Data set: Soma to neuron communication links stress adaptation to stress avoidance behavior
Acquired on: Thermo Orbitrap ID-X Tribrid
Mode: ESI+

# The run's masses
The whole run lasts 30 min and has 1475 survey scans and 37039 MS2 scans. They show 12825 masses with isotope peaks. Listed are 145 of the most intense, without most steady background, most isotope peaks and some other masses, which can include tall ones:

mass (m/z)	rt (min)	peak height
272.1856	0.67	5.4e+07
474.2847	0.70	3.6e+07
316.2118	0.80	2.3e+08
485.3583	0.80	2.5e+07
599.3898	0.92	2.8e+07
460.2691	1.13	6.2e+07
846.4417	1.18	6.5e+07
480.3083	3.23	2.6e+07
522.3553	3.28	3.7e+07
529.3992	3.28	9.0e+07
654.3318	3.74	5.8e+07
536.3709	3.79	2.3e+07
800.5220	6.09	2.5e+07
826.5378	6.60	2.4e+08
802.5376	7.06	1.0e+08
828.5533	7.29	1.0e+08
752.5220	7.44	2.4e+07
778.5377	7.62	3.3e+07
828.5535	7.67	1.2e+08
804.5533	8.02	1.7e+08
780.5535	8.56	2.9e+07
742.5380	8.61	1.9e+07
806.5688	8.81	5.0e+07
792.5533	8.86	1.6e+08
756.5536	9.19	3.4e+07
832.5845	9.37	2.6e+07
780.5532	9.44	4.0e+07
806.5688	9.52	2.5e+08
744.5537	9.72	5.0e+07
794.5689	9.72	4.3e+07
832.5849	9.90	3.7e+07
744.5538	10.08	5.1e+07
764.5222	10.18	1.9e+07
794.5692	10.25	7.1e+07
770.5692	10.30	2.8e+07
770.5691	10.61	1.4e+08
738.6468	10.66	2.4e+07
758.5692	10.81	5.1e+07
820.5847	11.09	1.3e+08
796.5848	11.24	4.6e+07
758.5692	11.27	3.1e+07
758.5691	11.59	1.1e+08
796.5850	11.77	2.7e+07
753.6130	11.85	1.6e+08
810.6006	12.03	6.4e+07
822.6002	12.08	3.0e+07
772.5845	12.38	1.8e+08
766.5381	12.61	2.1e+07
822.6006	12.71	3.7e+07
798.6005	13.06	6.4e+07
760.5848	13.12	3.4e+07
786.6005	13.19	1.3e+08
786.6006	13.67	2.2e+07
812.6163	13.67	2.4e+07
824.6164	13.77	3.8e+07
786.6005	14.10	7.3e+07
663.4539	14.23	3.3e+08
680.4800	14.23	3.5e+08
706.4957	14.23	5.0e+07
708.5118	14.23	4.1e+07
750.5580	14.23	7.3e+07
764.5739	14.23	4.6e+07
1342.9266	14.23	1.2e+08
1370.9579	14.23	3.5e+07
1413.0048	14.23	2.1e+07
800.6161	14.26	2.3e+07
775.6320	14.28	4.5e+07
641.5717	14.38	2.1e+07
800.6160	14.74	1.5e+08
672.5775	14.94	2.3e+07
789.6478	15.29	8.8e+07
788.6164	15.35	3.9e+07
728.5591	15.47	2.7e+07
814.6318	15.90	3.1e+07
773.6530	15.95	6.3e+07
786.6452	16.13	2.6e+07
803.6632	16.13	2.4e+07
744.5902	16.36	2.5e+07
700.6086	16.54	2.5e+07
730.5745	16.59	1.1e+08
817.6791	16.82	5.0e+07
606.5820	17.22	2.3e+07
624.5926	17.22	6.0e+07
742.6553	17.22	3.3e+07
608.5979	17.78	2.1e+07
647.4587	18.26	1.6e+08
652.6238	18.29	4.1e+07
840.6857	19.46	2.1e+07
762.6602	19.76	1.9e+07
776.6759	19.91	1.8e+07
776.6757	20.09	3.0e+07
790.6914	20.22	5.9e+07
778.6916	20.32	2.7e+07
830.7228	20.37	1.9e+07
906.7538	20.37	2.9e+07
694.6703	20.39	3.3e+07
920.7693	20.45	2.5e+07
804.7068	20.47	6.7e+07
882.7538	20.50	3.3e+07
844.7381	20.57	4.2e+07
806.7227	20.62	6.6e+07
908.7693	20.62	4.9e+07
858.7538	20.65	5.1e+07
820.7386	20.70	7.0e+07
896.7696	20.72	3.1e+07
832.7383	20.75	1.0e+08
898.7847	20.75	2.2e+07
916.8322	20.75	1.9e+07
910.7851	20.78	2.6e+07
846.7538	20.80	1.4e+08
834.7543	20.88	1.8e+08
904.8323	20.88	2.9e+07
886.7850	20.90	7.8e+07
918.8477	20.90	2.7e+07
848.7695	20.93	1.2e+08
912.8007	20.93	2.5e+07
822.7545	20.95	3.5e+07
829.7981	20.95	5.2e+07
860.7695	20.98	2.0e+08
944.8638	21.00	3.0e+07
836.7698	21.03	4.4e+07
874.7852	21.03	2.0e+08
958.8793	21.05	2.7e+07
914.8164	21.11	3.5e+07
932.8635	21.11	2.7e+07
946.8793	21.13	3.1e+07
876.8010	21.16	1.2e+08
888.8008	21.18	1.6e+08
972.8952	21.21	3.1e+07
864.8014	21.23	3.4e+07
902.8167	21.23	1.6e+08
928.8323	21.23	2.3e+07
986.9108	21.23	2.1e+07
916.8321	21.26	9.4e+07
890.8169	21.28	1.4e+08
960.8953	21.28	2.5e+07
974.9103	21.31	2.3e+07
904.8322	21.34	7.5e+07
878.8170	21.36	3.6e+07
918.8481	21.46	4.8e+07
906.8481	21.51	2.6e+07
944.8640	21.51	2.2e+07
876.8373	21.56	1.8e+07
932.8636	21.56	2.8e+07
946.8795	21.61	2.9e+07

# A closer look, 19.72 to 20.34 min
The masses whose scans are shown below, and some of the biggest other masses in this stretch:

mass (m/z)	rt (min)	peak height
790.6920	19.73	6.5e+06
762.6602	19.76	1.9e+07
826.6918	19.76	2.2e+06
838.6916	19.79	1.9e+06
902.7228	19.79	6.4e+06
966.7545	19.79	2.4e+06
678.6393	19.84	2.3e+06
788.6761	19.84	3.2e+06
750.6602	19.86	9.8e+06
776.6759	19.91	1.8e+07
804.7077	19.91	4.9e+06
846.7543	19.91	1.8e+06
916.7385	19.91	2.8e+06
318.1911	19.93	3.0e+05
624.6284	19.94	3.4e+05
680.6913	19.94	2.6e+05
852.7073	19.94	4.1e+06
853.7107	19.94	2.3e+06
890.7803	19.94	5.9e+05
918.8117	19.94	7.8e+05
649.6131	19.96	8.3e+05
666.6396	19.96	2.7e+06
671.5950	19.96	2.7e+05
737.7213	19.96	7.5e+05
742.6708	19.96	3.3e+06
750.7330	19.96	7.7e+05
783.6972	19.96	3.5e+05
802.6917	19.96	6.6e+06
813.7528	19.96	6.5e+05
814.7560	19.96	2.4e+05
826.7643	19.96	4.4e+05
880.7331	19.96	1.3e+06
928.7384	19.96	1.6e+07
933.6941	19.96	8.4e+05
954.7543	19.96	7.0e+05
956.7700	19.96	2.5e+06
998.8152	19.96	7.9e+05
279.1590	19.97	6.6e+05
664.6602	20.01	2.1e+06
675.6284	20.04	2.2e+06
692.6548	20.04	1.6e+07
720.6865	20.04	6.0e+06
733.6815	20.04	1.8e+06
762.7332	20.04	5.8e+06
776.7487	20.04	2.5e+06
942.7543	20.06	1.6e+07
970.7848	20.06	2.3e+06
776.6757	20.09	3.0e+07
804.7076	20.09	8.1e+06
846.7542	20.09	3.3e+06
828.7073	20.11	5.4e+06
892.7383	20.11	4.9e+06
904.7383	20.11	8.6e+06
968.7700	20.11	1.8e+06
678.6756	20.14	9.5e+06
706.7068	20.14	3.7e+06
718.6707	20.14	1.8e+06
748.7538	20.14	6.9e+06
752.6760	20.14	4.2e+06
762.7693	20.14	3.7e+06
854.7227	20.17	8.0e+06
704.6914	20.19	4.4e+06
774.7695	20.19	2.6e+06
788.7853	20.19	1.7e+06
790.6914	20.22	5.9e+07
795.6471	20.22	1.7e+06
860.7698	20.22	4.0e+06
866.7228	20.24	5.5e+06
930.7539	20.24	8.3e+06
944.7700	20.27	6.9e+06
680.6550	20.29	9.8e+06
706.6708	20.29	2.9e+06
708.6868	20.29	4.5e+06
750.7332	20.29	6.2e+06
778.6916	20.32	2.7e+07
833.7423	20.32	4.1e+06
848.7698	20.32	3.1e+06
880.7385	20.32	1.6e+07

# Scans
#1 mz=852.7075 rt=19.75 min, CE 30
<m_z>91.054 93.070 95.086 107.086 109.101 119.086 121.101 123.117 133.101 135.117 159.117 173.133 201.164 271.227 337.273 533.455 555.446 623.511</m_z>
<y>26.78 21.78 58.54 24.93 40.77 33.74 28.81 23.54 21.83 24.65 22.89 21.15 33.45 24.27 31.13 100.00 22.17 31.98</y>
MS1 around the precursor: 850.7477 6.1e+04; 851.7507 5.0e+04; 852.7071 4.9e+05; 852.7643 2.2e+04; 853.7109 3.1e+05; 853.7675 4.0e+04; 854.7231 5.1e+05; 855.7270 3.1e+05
Ion formula C54H94NO6+; adduct and structure open. (p = 0.99).
Peak assignments: 623.511 C37H69NO6+•; 533.455 C34H61O4+; 337.273 C21H37O3+; 201.164 C15H21+; 173.133 C13H17+; 159.117 C12H15+; 135.117 C10H15+; 133.101 C10H13+; 123.117 C9H15+; 121.101 C9H13+; 119.086 C9H11+; 109.101 C8H13+; 107.086 C8H11+; 95.086 C7H11+; 93.070 C7H9+; 91.054 C7H7+

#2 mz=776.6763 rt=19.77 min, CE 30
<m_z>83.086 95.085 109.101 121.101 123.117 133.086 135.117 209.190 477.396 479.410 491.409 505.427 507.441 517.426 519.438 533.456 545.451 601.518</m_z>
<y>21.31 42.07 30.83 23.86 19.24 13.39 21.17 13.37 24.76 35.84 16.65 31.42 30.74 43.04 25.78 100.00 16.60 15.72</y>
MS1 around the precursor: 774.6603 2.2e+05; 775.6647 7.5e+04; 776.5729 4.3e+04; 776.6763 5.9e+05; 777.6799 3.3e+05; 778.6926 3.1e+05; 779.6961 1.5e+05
Level 3: TG 45:3 | C48H86O6 | [M+NH4]+. Sum composition; the individual chains are not resolved.
Peak assignments: 601.518 C39H69O4+; 533.456 C34H61O4+; 507.441 C32H59O4+; 491.409 C31H55O4+; 209.190 C14H25O+; 135.117 C10H15+; 123.117 C9H15+; 121.101 C9H13+; 109.101 C8H13+; 95.085 C7H11+; 83.086 C6H11+

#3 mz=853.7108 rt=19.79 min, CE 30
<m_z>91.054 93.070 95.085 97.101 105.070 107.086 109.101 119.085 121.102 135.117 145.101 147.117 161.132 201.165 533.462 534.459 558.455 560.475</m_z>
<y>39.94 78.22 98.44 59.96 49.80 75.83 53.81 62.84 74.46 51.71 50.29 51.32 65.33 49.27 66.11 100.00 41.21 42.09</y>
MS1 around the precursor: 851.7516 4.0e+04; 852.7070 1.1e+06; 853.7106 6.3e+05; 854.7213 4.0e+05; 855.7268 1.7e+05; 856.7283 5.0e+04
Ion formula probably C54H94NO6+. The selected precursor is its M+1 isotope peak. (p = 0.74)

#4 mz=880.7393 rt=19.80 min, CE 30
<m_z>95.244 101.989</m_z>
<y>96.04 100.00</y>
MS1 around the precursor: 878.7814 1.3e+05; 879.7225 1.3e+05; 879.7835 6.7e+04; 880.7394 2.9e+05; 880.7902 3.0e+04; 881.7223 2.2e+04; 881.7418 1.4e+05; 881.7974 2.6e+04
Ion formula probably C56H98NO6+. A better scan would help confirm this. Some main peaks are unassigned, so the spectrum may be mixed.

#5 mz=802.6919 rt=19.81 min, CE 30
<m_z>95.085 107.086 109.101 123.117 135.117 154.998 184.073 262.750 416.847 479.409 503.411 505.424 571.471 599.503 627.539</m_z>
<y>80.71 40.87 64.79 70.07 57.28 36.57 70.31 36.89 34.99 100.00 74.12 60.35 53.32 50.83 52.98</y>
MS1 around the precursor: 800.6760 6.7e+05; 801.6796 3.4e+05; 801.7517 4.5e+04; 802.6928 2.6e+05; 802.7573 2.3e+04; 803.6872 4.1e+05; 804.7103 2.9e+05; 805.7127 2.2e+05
[M+NH4]+ of TG 47:4, C50H88O6 (rule-based lipid annotation).
Peak assignments: 599.503 C39H67O4+; 571.471 C37H63O4+; 505.424 C32H57O4+; 479.409 C30H55O4+; 135.117 C10H15+; 123.117 C9H15+; 109.101 C8H13+; 107.086 C8H11+; 95.085 C7H11+

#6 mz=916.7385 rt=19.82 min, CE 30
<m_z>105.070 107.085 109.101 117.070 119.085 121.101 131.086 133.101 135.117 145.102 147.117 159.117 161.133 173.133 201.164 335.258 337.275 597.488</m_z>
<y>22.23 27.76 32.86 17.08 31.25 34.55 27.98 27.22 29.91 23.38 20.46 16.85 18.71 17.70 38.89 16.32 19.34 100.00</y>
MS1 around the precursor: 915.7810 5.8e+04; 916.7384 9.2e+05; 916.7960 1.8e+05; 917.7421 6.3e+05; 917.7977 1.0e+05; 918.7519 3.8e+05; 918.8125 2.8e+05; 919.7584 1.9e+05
triacylglycerol; TG 56:10; C59H94O6; [M+NH4]+. Sum composition; the individual chains are not resolved.
Peak assignments: 597.488 C39H65O4+; 337.275 C24H35N+•; 335.258 C21H35O3+; 201.164 C15H21+; 173.133 C13H17+; 161.133 C12H17+; 159.117 C12H15+; 147.117 C11H15+; 145.102 C11H13+; 135.117 C10H15+; 133.101 C10H13+; 131.086 C10H11+; 121.101 C9H13+; 119.085 C9H11+; 117.070 C9H9+; 109.101 C8H13+; 107.085 C8H11+; 105.070 C8H9+

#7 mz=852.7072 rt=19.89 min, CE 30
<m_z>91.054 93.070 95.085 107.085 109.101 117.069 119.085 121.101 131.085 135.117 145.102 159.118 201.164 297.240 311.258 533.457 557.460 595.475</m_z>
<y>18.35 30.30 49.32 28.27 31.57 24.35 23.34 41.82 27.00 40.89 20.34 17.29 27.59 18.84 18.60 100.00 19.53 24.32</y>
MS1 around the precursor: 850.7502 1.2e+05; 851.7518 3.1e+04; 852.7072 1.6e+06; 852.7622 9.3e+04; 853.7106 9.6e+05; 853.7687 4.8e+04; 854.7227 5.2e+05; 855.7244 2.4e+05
Likely formula C54H90O6 ([M+NH4]+, ion C54H94NO6+). (p = 0.98).
Peak assignments: 533.457 C34H61O4+; 311.258 C19H35O3+; 201.164 C15H21+; 159.118 C12H15+; 145.102 C11H13+; 135.117 C10H15+; 131.085 C10H11+; 121.101 C9H13+; 119.085 C9H11+; 117.069 C9H9+; 109.101 C8H13+; 107.085 C8H11+; 95.085 C7H11+; 93.070 C7H9+; 91.054 C7H7+

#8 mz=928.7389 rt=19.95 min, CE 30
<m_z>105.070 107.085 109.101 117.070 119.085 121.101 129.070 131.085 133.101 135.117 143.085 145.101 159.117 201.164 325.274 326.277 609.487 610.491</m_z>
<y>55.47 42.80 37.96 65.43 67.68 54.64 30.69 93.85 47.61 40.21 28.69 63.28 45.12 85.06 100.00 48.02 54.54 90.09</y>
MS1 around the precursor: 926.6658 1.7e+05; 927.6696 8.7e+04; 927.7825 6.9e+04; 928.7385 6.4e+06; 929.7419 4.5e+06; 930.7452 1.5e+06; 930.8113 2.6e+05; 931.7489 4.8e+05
Likely formula C60H94O6 ([M+NH4]+, ion C60H98NO6+). (p = 0.98). Class: Glycerolipids.
Peak assignments: 609.487 C40H65O4+; 325.274 C20H37O3+; 201.164 C15H21+; 159.117 C12H15+; 145.101 C11H13+; 143.085 C11H11+; 135.117 C10H15+; 133.101 C10H13+; 131.085 C10H11+; 129.070 C10H9+; 121.101 C9H13+; 119.085 C9H11+; 117.070 C9H9+; 109.101 C8H13+; 107.085 C8H11+; 105.070 C8H9+

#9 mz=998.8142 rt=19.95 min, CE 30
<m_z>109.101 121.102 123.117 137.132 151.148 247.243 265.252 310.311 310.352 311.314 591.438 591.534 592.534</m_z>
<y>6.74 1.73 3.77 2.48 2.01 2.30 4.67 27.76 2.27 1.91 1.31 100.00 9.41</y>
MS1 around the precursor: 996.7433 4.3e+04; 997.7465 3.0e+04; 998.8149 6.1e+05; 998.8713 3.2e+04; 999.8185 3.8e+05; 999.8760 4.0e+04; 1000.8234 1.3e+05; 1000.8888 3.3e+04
Likely formula C58H112NO9P ([M+H]+, ion C58H113NO9P+). (p = 0.96).
Peak assignments: 591.534 C38H71O4+; 310.311 C20H40NO+; 265.252 C18H33O+; 109.101 C8H13+
Structure candidates for C58H112NO9P [M+H]+, most likely first: CCCCCCCCC=CCCCCCCCC(=O)OC(COC(=O)CCCCCCCCCCCCCCCC)COP(=O)(O)OCCNC(=O)CCCCCCCCCCCCCCCCC, p=0.11; CCCCCCCCC=CCCCCCCCC(=O)OCC(COP(=O)(O)OCCNC(=O)CCCCCCCCCCCCCCCCC)OC(=O)CCCCCCCCCCCCCCCC, p=0.08; none of these, p=0.81

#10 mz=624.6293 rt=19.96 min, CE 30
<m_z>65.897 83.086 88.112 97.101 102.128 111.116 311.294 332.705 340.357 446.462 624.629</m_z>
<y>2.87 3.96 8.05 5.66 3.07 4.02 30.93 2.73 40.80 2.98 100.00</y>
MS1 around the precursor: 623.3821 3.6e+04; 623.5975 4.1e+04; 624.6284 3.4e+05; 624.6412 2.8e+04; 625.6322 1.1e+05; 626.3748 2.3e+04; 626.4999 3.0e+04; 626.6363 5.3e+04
Ion formula C40H82NO3+; adduct and structure open. (p = 0.98). Class: Fatty Acyls.
Peak assignments: 624.629 C40H82NO3+ (precursor); 340.357 C22H46NO+; 311.294 C20H39O2+; 111.116 C8H15+; 102.128 C6H16N+; 97.101 C7H13+; 88.112 C5H14N+; 83.086 C6H11+

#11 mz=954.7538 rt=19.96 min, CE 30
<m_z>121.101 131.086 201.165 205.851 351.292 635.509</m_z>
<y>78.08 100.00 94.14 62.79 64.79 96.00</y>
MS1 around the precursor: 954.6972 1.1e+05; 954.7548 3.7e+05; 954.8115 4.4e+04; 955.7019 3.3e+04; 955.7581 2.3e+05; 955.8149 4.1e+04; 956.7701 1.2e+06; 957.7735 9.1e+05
Ion formula probably C62H100NO6+. (p = 0.75).
Peak assignments: 635.509 C38H69NO6+•; 351.292 C25H37N+•; 131.086 C10H11+; 121.101 C9H13+

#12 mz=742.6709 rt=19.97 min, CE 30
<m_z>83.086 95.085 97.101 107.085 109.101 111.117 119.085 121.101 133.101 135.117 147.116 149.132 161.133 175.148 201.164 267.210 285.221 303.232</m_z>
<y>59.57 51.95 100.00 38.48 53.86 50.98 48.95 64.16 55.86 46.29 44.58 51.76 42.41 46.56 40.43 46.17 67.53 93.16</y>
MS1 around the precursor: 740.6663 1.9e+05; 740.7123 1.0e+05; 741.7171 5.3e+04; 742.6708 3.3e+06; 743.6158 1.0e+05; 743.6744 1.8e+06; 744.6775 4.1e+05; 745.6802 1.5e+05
Likely formula C48H84O4 ([M+NH4]+, ion C48H88NO4+). (p = 0.87).
Peak assignments: 303.232 C20H31O2+; 285.221 C20H29O+; 267.210 C20H27+; 201.164 C15H21+; 175.148 C13H19+; 161.133 C12H17+; 149.132 C11H17+; 147.116 C11H15+; 135.117 C10H15+; 133.101 C10H13+; 121.101 C9H13+; 119.085 C9H11+; 111.117 C8H15+; 109.101 C8H13+; 107.085 C8H11+; 97.101 C7H13+; 95.085 C7H11+; 83.086 C6H11+

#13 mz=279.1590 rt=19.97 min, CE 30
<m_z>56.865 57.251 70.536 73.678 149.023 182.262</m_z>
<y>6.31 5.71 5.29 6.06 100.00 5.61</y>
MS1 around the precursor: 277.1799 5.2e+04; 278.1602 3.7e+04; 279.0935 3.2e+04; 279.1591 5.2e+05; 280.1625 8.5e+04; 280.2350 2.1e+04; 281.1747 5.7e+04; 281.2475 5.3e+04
Ion formula C16H23O4+; adduct and structure open. A better scan would help confirm this. (p = 0.98).
Peak assignments: 149.023 C8H5O3+
Structure candidates for C16H22O4 [M+H]+, most likely first: Dibutyl phthalate, CCCCOC(=O)c1ccccc1C(=O)OCCCC, p=0.23; Octyl hydrogen phthalate, CCCCCCCCOC(=O)c1ccccc1C(=O)O, p=0.05; Diisobutyl phthalate, CC(C)COC(=O)c1ccccc1C(=O)OCC(C)C, p=0.04; none of these, p=0.68

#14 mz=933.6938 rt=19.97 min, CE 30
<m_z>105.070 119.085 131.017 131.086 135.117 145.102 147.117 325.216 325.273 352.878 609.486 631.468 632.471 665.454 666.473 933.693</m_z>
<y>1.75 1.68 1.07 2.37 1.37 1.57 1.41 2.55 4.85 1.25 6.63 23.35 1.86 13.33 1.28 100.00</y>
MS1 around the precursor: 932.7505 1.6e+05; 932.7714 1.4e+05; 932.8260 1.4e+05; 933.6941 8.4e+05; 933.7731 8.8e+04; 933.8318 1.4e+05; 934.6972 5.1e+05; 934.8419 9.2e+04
Elutes with scan 8, and the two masses fit one molecule, C60H94O6, as [M+NH4]+ there and [M+Na]+ here. That would make the ion C60H94NaO6+.
Peak assignments: 933.693 C60H94NaO6+ (precursor); 631.468 C40H64NaO4+; 325.273 C20H37O3+; 325.216 C22H29O2+; 147.117 C11H15+; 145.102 C11H13+; 135.117 C10H15+; 131.086 C10H11+; 119.085 C9H11+; 105.070 C8H9+

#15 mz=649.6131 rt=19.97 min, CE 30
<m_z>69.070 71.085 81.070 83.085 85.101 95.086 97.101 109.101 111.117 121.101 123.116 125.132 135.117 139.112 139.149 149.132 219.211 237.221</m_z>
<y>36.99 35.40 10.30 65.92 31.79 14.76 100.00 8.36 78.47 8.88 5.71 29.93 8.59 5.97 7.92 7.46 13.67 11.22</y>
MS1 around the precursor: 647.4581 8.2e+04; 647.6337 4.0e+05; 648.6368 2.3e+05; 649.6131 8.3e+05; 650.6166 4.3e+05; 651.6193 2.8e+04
Ion formula probably C42H81O4+. (p = 0.80).
Peak assignments: 237.221 C16H29O+; 219.211 C16H27+; 149.132 C11H17+; 139.149 C10H19+; 139.112 C9H15O+; 135.117 C10H15+; 125.132 C9H17+; 123.116 C9H15+; 121.101 C9H13+; 111.117 C8H15+; 109.101 C8H13+; 97.101 C7H13+; 95.086 C7H11+; 85.101 C6H13+; 83.085 C6H11+; 81.070 C6H9+; 71.085 C5H11+; 69.070 C5H9+

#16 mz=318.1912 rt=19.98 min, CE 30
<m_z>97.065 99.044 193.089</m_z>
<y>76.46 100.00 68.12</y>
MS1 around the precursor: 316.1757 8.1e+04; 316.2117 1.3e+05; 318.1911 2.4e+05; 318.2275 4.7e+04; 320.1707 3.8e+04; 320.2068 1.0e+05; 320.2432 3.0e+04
Ion formula probably C15H28NO6+. (p = 0.79).
Peak assignments: 99.044 C5H7O2+; 97.065 C6H9O+

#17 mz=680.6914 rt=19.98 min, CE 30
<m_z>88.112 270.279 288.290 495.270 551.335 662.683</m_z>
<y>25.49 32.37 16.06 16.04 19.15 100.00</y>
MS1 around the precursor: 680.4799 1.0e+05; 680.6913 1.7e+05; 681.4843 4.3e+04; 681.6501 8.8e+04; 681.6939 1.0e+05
Ion formula C44H90NO3+; adduct and structure open.

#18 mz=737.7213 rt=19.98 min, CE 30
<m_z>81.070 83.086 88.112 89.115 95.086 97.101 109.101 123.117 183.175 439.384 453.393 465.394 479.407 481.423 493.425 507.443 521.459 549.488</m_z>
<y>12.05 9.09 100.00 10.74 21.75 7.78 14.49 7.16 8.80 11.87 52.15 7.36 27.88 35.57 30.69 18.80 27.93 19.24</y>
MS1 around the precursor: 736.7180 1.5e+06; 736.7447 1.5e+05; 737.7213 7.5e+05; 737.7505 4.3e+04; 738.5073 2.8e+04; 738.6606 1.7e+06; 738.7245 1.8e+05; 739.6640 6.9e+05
Ion formula probably C47H94NO4+. The selected precursor is its M+1 isotope peak. (p = 0.80)

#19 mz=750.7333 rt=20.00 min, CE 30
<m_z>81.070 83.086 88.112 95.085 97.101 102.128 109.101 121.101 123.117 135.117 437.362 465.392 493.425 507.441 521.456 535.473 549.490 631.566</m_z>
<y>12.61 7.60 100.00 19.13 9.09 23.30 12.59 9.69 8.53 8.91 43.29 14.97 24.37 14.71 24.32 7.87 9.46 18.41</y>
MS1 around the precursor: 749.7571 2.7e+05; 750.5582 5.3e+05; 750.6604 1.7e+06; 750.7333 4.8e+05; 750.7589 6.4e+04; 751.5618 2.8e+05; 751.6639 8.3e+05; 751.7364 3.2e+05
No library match. Ranked ion formulas (unconfirmed): C48H96NO4+, score 0.32. Small ions: 135.117 C10H15+, 123.117 C9H15+, 121.101 C9H13+, 109.101 C8H13+, 102.128 C6H16N+, 97.101 C7H13+, 95.085 C7H11+, 88.112 C5H14N+, 83.086 C6H11+, 81.070 C6H9+. The spectrum may be mixed.

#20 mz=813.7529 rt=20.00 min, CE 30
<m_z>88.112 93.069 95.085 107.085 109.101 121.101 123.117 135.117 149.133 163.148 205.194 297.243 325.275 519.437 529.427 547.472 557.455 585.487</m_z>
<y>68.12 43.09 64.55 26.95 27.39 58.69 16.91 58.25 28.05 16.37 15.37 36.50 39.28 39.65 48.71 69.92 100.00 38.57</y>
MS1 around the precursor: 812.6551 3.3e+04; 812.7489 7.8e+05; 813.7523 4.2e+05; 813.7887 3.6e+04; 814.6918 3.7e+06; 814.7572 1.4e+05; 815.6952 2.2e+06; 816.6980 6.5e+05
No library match. No formula scored well. Small ions: 163.148 C12H19+, 149.133 C11H17+, 135.117 C10H15+, 123.117 C9H15+, 121.101 C9H13+, 109.101 C8H13+, 107.085 C8H11+, 95.085 C7H11+, 93.069 C7H9+, 88.112 C5H14N+.

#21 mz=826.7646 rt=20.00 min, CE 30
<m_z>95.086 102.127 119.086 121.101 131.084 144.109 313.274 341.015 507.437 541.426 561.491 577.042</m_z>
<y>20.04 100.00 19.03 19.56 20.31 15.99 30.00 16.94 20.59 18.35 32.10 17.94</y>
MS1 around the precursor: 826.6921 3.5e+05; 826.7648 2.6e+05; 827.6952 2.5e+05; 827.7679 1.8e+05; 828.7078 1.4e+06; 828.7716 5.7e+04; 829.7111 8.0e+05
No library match. No formula scored well. Small ions: 121.101 C9H13+, 119.086 C9H11+, 102.127 C6H16N+, 95.086 C7H11+. The spectrum may be mixed.

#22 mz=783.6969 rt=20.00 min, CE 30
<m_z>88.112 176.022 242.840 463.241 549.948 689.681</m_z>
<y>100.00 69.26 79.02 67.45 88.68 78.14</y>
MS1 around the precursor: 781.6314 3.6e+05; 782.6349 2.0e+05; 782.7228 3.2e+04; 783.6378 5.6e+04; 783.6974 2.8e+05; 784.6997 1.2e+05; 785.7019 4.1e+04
Ion formula probably C50H91N2O4+. Another ion of the same compound would help confirm this. (p = 0.60).
Peak assignments: 689.681 C46H89O3+; 88.112 C5H14N+

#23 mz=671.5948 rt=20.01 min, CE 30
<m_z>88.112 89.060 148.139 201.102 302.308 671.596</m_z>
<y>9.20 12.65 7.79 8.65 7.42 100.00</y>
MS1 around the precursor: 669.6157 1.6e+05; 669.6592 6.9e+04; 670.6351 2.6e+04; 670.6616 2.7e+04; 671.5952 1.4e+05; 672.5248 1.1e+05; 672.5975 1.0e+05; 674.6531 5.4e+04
Appears at about the same time as scan 15, and the two masses fit one molecule, C42H80O4, as [M+H]+ there and [M+Na]+ here. That would make the ion C42H80NaO4+.

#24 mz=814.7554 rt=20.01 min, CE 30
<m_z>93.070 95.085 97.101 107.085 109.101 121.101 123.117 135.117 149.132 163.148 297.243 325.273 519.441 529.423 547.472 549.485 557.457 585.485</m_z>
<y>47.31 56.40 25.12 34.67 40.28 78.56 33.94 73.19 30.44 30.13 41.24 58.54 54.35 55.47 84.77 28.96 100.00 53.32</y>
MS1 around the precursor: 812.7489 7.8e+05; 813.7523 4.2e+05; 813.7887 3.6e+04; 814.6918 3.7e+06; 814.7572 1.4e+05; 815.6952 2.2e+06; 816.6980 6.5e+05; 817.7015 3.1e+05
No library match. No formula scored well. Small ions: 163.148 C12H19+, 149.132 C11H17+, 135.117 C10H15+, 123.117 C9H15+, 121.101 C9H13+, 109.101 C8H13+, 107.085 C8H11+, 97.101 C7H13+, 95.085 C7H11+, 93.070 C7H9+. The spectrum may be mixed.

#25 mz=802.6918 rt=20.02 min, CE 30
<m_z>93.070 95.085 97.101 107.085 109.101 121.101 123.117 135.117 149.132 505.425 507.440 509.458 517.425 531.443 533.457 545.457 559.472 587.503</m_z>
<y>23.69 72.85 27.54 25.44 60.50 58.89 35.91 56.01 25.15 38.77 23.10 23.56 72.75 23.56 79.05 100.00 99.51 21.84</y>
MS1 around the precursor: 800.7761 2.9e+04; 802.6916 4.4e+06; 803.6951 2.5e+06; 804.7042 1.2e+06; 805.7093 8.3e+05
Ion formula C50H92NO6+; adduct and structure open. (p = 0.99). Class: Glycerolipids.
Peak assignments: 587.503 C38H67O4+; 559.472 C36H63O4+; 545.457 C35H61O4+; 533.457 C34H61O4+; 517.425 C33H57O4+; 509.458 C35H59NO+•; 507.440 C32H59O4+; 505.425 C32H57O4+; 149.132 C11H17+; 135.117 C10H15+; 123.117 C9H15+; 121.101 C9H13+; 109.101 C8H13+; 107.085 C8H11+; 97.101 C7H13+; 95.085 C7H11+; 93.070 C7H9+

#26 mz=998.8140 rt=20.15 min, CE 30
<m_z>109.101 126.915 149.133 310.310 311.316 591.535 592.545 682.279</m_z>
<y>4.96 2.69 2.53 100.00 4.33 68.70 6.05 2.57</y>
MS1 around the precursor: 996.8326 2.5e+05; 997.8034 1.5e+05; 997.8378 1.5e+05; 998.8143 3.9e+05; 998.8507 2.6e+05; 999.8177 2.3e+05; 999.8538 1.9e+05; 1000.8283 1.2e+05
Likely formula C58H112NO9P ([M+H]+, ion C58H113NO9P+). (p = 0.95).
Peak assignments: 591.535 C38H71O4+; 310.310 C20H40NO+; 109.101 C8H13+
Structure candidates for C58H112NO9P [M+H]+, most likely first: CCCCCCCCC=CCCCCCCCC(=O)OC(COC(=O)CCCCCCCCCCCCCCCC)COP(=O)(O)OCCNC(=O)CCCCCCCCCCCCCCCCC, p=0.11; CCCCCCCCC=CCCCCCCCC(=O)OCC(COP(=O)(O)OCCNC(=O)CCCCCCCCCCCCCCCCC)OC(=O)CCCCCCCCCCCCCCCC, p=0.08; none of these, p=0.81

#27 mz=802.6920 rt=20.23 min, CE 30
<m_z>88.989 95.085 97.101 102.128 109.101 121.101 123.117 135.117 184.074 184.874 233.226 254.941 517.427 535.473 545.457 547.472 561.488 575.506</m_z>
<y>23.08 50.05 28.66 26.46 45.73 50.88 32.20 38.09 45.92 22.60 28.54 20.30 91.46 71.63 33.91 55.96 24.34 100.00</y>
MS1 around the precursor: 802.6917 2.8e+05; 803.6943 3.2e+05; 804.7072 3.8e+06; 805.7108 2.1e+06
The ion is best explained as C50H92NO6+.
Peak assignments: 561.488 C36H65O4+; 547.472 C35H63O4+; 545.457 C35H61O4+; 233.226 C17H29+; 135.117 C10H15+; 123.117 C9H15+; 121.101 C9H13+; 109.101 C8H13+; 102.128 C6H16N+; 97.101 C7H13+; 95.085 C7H11+

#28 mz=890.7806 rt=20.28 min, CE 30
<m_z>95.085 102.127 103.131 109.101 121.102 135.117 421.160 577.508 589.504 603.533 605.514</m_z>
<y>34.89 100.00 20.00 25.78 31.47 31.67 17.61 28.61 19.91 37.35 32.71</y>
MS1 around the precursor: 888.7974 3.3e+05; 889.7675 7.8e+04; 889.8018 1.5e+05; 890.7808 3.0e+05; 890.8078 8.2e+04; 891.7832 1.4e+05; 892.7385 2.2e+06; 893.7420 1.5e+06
Ion formula C55H104NO7+; adduct and structure open. (p = 0.92). Class: Glycerolipids. A better scan would help confirm this.
Peak assignments: 605.514 C38H69O5+; 603.533 C39H71O4+; 589.504 C34H69O7+; 135.117 C10H15+; 121.102 C9H13+; 109.101 C8H13+; 95.085 C7H11+

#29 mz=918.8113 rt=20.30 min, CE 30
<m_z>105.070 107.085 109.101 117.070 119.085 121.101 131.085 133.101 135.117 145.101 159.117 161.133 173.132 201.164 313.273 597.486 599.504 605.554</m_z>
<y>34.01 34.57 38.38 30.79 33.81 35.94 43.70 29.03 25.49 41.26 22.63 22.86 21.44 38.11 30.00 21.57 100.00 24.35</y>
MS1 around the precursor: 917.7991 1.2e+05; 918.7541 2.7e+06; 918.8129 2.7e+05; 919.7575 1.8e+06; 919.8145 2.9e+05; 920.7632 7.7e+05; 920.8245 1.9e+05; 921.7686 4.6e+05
Ion formula C57H108NO7+; adduct and structure open. A better scan would help confirm this. (p = 0.96) The spectrum may be mixed.
Peak assignments: 313.273 C19H37O3+; 201.164 C15H21+; 173.132 C13H17+; 161.133 C12H17+; 159.117 C12H15+; 145.101 C11H13+; 135.117 C10H15+; 133.101 C10H13+; 131.085 C10H11+; 121.101 C9H13+; 119.085 C9H11+; 117.070 C9H9+; 109.101 C8H13+; 107.085 C8H11+; 105.070 C8H9+

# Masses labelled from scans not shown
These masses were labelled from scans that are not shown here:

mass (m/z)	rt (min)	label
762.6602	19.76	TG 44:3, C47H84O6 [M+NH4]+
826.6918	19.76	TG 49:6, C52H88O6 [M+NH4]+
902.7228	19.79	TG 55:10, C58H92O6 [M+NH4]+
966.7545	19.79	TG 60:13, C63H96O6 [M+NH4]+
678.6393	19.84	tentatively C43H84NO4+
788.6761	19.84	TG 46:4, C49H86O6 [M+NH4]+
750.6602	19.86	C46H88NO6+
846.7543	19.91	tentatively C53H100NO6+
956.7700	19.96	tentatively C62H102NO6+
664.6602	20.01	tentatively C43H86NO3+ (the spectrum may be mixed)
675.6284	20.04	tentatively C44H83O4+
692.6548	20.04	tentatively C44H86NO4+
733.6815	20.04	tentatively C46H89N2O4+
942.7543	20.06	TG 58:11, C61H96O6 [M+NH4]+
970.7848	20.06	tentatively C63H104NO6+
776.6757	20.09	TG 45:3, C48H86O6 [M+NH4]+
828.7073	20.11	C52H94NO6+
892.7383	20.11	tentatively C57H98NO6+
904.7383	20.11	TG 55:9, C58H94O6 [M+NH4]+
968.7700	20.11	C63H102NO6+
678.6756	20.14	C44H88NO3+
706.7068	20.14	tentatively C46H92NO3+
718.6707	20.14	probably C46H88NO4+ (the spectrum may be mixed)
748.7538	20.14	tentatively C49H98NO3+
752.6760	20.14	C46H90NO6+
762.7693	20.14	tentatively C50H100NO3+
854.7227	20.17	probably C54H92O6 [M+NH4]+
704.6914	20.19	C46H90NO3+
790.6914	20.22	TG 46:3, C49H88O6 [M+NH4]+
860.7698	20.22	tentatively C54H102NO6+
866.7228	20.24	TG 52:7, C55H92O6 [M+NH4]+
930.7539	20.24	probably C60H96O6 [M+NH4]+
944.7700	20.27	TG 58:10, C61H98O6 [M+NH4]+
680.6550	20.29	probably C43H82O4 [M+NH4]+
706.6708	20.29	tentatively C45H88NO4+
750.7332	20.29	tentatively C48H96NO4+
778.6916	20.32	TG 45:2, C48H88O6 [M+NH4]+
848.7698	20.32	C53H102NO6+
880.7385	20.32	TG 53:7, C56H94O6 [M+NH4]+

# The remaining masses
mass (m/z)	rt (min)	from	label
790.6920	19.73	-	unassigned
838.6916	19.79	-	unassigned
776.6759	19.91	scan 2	TG 45:3, C48H86O6 [M+NH4]+
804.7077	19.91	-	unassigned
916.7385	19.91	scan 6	TG 56:10, C59H94O6 [M+NH4]+
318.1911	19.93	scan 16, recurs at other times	tentatively C15H28NO6+ (perhaps background, or a peak's tail)
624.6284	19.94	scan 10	C40H82NO3+
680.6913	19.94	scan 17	probably C44H90NO3+
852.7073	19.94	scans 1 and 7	probably C54H90O6 [M+NH4]+
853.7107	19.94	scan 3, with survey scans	probably an isotope peak of 852.7073
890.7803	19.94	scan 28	probably C55H104NO7+
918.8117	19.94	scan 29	probably C57H108NO7+ (the spectrum may be mixed)
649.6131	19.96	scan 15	tentatively C42H81O4+, which with 671.5950 and 666.6396 fits [M+H]+ of C42H80O4
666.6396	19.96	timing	probably [M+NH4]+ of the molecule that gives 649.6131 (tentatively C42H80O4)
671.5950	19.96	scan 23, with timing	probably [M+Na]+ of the molecule that gives 649.6131 (tentatively C42H80O4)
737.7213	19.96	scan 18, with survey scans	probably an isotope peak of 736.7180
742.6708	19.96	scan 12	probably C48H84O4 [M+NH4]+
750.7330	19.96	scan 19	unassigned
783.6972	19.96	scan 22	tentatively C50H91N2O4+
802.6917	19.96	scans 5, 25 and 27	TG 47:4, C50H88O6 [M+NH4]+
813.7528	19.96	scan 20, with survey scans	probably an isotope peak of 812.7493
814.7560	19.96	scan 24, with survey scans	probably an isotope peak of 812.7493
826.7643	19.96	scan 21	unassigned
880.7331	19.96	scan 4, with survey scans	probably an isotope peak of 878.7228, and not the ion that its scan alone suggests
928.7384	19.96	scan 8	probably C60H94O6 [M+NH4]+
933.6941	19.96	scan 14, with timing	probably [M+Na]+ of the molecule that gives 928.7384 (C60H94O6)
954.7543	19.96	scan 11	tentatively C62H100NO6+
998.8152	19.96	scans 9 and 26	probably C58H112NO9P [M+H]+
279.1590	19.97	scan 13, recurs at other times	probably C16H23O4+ (perhaps background, or a peak's tail)
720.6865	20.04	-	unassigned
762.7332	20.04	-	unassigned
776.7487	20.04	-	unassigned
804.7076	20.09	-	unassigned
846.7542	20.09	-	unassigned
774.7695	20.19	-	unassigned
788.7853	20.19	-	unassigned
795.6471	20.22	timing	probably [M+Na]+ of the molecule that gives 790.6914 (TG 46:3)
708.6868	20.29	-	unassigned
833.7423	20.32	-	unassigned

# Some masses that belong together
- At 19.96 min, 2 masses probably come from one molecule, C60H94O6: 928.7384 [M+NH4]+ and 933.6941 [M+Na]+.
- At 19.96 min, 3 masses probably come from one molecule, C42H80O4: 649.6131 [M+H]+, 671.5950 [M+Na]+ and 666.6396 [M+NH4]+.
- At 20.22 min, 2 masses probably come from one molecule, TG 46:3 (C49H88O6): 790.6914 [M+NH4]+ and 795.6471 [M+Na]+.